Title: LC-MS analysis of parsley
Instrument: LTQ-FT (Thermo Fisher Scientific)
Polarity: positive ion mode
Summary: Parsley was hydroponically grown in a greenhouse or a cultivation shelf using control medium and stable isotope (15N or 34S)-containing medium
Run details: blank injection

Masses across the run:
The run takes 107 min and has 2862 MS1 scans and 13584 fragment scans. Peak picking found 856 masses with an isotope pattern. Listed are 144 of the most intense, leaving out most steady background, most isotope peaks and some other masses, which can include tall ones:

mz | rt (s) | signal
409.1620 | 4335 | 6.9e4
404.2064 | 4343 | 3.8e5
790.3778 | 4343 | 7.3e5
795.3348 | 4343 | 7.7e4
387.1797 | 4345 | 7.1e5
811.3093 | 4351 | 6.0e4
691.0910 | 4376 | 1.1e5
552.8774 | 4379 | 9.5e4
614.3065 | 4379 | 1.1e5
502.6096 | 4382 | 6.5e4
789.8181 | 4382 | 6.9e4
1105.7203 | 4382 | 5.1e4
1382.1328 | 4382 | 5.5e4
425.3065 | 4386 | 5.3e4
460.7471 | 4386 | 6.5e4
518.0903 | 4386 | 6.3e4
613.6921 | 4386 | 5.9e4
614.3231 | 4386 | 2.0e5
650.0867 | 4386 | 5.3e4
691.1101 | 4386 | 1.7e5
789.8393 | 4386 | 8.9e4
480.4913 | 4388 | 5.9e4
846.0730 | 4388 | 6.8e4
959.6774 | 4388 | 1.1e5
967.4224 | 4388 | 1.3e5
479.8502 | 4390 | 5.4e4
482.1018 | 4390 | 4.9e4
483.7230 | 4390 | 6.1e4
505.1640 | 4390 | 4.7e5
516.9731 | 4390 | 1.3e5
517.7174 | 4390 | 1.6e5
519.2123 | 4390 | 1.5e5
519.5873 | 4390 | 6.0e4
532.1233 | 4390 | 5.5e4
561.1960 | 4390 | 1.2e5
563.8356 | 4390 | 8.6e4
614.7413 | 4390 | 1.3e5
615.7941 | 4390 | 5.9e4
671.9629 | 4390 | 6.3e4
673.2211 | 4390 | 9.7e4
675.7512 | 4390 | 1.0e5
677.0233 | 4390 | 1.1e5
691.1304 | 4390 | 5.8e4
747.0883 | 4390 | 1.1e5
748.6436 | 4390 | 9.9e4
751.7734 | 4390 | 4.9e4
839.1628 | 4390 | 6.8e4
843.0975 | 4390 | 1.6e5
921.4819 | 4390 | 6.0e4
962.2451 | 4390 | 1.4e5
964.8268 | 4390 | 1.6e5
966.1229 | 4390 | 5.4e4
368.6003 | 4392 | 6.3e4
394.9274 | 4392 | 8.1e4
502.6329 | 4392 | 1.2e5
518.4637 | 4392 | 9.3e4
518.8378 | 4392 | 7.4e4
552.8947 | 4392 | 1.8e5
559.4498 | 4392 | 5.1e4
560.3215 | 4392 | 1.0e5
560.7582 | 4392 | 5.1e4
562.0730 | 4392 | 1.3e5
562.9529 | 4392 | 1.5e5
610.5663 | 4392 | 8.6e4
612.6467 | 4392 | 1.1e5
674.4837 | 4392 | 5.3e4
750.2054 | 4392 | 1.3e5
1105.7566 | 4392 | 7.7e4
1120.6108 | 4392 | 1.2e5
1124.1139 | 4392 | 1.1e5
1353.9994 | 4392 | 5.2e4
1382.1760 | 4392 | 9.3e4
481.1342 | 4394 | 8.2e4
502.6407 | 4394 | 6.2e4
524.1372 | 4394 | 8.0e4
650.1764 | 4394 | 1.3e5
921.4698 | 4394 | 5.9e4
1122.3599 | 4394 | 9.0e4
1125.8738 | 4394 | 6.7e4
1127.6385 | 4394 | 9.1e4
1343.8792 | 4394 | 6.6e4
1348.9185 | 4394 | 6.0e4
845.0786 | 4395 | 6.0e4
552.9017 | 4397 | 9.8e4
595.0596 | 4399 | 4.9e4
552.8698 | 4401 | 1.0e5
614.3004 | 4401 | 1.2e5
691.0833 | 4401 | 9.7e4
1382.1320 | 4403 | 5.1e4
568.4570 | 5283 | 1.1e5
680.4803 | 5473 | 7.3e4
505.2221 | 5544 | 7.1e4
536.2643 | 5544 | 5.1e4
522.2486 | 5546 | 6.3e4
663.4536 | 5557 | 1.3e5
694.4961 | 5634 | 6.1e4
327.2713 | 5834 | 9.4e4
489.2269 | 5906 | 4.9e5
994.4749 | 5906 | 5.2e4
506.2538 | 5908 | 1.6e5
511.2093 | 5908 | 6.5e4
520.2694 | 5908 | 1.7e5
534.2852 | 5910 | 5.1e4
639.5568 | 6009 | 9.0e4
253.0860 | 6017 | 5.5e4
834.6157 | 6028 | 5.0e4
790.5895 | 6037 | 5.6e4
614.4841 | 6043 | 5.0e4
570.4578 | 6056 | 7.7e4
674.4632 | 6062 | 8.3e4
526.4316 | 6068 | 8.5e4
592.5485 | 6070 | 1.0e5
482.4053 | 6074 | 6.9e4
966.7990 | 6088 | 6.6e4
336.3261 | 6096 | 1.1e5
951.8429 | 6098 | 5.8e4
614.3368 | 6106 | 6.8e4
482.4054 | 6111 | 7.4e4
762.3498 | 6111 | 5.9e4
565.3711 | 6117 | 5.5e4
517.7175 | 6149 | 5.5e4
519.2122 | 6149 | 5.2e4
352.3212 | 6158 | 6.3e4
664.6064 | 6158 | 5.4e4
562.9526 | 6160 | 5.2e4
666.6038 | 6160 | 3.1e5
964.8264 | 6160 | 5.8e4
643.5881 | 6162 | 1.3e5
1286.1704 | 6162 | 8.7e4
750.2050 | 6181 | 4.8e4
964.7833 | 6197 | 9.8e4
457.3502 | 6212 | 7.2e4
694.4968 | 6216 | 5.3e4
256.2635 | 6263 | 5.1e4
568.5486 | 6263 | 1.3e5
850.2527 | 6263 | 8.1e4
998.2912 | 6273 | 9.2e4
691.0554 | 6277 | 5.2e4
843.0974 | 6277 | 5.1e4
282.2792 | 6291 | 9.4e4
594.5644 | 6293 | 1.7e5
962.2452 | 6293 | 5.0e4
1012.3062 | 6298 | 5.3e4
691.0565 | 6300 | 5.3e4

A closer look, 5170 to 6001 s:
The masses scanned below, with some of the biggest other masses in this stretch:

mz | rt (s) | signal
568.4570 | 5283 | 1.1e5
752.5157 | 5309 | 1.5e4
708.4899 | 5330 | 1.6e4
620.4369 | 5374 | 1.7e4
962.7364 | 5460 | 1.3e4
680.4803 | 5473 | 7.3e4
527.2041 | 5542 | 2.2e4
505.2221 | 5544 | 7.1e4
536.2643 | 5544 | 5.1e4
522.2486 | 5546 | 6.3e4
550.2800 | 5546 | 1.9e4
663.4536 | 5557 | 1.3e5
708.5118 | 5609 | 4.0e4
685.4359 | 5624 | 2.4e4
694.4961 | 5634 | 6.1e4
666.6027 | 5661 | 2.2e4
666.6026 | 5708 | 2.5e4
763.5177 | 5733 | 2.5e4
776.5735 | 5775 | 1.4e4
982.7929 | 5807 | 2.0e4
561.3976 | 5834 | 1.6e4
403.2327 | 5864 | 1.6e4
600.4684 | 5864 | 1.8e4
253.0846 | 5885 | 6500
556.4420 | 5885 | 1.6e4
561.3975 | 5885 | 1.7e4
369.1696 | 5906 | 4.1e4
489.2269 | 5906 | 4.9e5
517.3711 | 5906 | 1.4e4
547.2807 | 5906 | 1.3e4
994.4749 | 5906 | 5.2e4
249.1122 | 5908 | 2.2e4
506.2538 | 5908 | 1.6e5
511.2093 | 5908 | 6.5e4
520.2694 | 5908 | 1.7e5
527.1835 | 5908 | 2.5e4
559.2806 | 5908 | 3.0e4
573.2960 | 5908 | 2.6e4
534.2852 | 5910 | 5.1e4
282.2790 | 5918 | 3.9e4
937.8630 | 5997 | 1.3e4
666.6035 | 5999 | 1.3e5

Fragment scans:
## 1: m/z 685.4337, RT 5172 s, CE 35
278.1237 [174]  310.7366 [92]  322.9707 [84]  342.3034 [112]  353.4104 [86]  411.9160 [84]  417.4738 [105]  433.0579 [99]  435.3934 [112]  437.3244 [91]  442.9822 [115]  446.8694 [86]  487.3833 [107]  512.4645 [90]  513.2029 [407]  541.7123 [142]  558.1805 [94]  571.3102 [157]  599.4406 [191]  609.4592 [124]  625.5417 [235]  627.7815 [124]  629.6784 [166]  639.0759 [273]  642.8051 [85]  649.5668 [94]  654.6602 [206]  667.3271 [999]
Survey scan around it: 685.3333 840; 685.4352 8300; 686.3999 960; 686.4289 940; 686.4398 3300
Ion formula probably C42H63NaO4P+. This ion alone may not settle the call. Much of the strong signal is not assigned to this ion.

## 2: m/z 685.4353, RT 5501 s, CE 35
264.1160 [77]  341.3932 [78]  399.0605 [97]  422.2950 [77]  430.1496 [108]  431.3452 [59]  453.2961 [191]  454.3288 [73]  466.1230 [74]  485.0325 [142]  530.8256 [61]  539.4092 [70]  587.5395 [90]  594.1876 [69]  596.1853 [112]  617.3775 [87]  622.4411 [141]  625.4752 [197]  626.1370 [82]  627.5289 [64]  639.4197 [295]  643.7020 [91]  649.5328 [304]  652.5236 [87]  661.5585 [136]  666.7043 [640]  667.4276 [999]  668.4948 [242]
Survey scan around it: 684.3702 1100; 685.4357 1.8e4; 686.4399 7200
Ion formula probably C42H63NaO4P+. This ion alone may not settle the call. Much of the strong signal is not assigned to this ion.

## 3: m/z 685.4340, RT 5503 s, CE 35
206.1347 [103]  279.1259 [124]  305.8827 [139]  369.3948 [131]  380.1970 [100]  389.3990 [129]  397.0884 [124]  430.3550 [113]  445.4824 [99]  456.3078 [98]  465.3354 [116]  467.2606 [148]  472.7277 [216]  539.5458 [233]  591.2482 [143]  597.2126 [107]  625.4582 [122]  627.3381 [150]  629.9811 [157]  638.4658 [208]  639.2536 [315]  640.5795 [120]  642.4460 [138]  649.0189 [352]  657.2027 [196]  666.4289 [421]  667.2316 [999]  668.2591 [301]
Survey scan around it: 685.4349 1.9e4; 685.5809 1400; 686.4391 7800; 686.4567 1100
Ion formula probably C42H63NaO4P+. This ion alone may not settle the call. Much of the strong signal is not assigned to this ion.

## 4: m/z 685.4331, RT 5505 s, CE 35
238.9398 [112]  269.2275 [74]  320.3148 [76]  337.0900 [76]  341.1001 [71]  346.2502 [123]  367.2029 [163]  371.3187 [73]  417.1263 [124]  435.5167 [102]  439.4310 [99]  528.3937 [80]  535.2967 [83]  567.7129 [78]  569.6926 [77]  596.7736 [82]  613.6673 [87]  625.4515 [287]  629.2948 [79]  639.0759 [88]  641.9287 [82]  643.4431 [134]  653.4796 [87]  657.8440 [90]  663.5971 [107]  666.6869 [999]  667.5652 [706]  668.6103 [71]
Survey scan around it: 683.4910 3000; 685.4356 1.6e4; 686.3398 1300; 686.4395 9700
Ion formula probably C42H63NaO4P+. This ion alone may not settle the call. Much of the strong signal is not assigned to this ion.

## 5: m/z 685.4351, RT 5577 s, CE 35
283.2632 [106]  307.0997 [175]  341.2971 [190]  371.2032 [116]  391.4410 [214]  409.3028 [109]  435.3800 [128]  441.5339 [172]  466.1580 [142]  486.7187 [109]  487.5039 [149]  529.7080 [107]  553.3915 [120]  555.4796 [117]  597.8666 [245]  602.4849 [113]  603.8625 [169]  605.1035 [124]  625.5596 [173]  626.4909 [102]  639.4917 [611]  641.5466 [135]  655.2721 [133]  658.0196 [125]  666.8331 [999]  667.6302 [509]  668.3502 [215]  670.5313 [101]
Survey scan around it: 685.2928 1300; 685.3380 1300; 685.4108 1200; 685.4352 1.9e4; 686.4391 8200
Ion formula probably C42H63NaO4P+. This ion alone may not settle the call. Much of the strong signal is not assigned to this ion.

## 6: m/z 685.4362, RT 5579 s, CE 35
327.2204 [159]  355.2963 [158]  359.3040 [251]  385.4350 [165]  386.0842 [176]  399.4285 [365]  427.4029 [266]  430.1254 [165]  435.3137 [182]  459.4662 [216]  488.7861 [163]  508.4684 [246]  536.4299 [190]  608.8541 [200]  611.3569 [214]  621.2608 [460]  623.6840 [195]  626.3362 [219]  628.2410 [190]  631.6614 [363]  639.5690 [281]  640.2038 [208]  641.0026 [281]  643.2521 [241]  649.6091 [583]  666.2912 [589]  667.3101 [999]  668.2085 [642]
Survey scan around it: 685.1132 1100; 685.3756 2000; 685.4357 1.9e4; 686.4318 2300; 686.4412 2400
Ion formula probably C42H63NaO4P+. This ion alone may not settle the call. Much of the strong signal is not assigned to this ion.

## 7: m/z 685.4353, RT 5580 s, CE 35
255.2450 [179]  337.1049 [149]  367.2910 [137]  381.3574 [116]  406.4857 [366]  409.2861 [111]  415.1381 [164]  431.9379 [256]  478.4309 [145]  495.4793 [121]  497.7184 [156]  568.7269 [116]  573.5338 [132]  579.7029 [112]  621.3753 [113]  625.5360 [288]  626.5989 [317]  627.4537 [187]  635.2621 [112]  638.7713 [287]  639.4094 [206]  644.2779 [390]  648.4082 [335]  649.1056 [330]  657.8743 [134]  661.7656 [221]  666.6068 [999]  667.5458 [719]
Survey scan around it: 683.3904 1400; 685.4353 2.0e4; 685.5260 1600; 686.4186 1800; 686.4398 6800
Ion formula probably C42H63NaO4P+. This ion alone may not settle the call. Much of the strong signal is not assigned to this ion.

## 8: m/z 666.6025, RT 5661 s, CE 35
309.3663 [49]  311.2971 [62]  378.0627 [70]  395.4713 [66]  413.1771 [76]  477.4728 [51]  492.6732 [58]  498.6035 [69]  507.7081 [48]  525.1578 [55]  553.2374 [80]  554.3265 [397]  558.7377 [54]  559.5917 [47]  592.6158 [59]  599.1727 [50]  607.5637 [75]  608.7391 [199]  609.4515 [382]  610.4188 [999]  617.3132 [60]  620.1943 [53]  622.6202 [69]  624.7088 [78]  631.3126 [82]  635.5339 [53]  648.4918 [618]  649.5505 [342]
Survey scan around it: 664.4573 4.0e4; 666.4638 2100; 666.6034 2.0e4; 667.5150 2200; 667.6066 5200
Ion formula probably C41H80NO5+. Much of the strong signal is not assigned to this ion.

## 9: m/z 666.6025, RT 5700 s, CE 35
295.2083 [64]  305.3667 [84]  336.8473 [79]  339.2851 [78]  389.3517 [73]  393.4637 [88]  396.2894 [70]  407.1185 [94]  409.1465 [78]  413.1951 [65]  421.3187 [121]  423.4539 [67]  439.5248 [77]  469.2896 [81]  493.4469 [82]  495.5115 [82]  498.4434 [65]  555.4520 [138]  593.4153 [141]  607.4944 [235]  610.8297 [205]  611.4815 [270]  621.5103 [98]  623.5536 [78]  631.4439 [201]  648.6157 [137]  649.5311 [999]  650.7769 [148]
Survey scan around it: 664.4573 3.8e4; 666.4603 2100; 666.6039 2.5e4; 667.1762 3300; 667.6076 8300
Ion formula probably C41H80NO5+. Much of the strong signal is not assigned to this ion.

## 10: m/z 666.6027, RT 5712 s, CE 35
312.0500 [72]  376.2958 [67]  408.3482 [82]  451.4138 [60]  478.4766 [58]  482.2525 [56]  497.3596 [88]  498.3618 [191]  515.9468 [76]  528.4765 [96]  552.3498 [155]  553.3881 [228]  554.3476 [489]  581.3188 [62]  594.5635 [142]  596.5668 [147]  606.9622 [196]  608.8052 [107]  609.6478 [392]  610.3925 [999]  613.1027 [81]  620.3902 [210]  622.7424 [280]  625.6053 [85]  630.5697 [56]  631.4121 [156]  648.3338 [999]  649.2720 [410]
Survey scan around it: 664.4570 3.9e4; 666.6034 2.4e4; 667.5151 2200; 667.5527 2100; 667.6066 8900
Ion formula probably C41H80NO5+. Much of the strong signal is not assigned to this ion.

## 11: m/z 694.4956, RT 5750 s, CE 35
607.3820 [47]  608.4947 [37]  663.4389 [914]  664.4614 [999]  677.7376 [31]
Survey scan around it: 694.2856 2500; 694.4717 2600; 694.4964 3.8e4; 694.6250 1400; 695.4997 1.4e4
Candidate ion formulas, none certain: C43H69NO4P+ 0.10. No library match.

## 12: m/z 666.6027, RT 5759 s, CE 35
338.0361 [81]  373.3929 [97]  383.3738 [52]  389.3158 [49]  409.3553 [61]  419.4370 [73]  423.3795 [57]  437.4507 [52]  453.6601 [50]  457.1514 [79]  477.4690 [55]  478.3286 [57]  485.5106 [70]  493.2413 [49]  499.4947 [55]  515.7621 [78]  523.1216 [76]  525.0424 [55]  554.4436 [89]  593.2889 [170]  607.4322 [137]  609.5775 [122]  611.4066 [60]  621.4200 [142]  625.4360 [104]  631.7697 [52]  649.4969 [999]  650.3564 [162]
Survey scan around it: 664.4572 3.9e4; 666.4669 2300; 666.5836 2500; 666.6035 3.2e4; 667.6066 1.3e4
Ion formula probably C41H80NO5+. Much of the strong signal is not assigned to this ion.

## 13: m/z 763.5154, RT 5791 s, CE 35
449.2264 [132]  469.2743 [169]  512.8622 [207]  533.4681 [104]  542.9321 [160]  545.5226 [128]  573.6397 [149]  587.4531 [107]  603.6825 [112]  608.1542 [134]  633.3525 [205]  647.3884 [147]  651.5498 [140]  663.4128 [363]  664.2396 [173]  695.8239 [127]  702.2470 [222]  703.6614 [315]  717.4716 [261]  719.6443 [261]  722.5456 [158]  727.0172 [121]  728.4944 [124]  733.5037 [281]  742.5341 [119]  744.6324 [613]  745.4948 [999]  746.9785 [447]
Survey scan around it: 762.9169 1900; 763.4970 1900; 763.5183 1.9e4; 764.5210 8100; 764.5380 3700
Precursor loses CH2O to 733.5037, C2H6O to 717.4716. Formula: undetermined. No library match.

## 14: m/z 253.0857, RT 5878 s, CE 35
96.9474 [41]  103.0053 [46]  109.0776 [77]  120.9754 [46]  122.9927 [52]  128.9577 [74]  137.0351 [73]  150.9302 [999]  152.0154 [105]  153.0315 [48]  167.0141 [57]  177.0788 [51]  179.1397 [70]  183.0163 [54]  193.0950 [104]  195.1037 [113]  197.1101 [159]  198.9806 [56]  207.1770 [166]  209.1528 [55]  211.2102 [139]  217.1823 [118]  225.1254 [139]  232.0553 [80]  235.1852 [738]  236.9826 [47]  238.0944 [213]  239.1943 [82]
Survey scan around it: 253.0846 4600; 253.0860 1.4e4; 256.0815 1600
Ion formula probably C16H13O3+. This scan alone may not settle the call. Much of the strong signal is not assigned to this ion.

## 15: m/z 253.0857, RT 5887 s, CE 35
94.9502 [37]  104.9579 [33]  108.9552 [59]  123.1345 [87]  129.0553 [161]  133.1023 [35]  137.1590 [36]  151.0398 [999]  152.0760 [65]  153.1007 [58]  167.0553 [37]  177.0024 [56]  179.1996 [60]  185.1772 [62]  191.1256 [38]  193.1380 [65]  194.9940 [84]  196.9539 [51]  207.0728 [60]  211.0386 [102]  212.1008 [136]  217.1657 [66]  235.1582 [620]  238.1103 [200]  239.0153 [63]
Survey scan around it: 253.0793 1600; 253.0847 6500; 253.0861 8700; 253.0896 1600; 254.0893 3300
Ion formula probably C16H13O3+. The spectrum may be mixed.

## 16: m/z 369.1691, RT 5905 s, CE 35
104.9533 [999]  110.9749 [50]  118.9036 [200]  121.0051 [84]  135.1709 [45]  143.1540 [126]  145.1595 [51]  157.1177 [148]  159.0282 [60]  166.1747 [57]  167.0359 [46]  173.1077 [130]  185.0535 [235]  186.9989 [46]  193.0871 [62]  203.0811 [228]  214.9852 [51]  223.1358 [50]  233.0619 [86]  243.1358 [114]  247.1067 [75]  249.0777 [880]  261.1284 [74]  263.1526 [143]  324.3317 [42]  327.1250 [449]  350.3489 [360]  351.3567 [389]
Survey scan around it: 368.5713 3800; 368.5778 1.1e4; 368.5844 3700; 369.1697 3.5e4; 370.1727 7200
Small ions: 173.1077 C11H13N2+, 143.1540 C8H19N2+. Formula: undetermined. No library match.

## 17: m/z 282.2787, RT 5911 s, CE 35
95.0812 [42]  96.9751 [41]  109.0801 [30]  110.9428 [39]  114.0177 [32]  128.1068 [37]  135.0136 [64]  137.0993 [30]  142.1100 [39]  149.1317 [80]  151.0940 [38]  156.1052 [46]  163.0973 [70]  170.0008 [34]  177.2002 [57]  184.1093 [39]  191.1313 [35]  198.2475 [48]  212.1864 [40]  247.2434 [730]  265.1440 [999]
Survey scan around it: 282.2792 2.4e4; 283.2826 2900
Ion formula probably C18H36NO+. Much of the strong signal is not assigned to this ion.

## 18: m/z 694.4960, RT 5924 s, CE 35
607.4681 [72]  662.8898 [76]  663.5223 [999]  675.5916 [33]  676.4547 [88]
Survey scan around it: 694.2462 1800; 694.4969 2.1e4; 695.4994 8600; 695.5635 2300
Candidate ion formulas, none certain: C36H74NO7P2+ 0.11. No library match.

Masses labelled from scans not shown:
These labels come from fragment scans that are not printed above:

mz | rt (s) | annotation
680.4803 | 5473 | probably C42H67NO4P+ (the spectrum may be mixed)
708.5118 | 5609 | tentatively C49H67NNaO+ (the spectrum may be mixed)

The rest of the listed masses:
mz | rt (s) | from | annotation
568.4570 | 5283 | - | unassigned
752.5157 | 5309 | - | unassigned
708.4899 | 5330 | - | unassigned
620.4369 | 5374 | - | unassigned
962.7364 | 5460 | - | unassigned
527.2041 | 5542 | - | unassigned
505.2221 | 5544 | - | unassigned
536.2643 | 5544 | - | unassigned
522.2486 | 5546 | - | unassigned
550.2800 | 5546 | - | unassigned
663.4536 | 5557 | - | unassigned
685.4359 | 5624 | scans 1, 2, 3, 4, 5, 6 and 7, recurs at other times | tentatively C42H63NaO4P+ (the spectrum may be mixed) (perhaps background, or a peak's tail)
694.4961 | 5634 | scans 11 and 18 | unassigned
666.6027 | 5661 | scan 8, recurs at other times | tentatively C41H80NO5+ (the spectrum may be mixed) (perhaps background, or a peak's tail)
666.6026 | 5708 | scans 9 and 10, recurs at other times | tentatively C41H80NO5+ (the spectrum may be mixed) (perhaps background, or a peak's tail)
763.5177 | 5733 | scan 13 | unassigned
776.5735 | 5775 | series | likely an ethoxylated polymer, one of a series with steps of C2H4O
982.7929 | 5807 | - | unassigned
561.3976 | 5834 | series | likely an ethoxylated polymer, one of a series with steps of C2H4O
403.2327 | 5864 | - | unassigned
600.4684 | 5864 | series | likely an ethoxylated polymer, one of a series with steps of C2H4O
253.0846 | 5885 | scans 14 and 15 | tentatively C16H13O3+ (the spectrum may be mixed)
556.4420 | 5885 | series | likely an ethoxylated polymer, one of a series with steps of C2H4O
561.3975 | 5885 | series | likely an ethoxylated polymer, one of a series with steps of C2H4O
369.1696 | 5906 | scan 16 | unassigned
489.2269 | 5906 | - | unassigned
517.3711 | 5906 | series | likely an ethoxylated polymer, one of a series with steps of C2H4O
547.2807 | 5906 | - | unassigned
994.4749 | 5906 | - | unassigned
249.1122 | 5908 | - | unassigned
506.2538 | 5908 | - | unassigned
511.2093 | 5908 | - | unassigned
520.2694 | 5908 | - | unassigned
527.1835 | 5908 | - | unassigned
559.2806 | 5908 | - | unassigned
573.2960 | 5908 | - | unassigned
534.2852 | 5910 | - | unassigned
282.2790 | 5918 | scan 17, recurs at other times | tentatively C18H36NO+ (the spectrum may be mixed) (perhaps background, or a peak's tail)
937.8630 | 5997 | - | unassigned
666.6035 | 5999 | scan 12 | tentatively C41H80NO5+ (the spectrum may be mixed)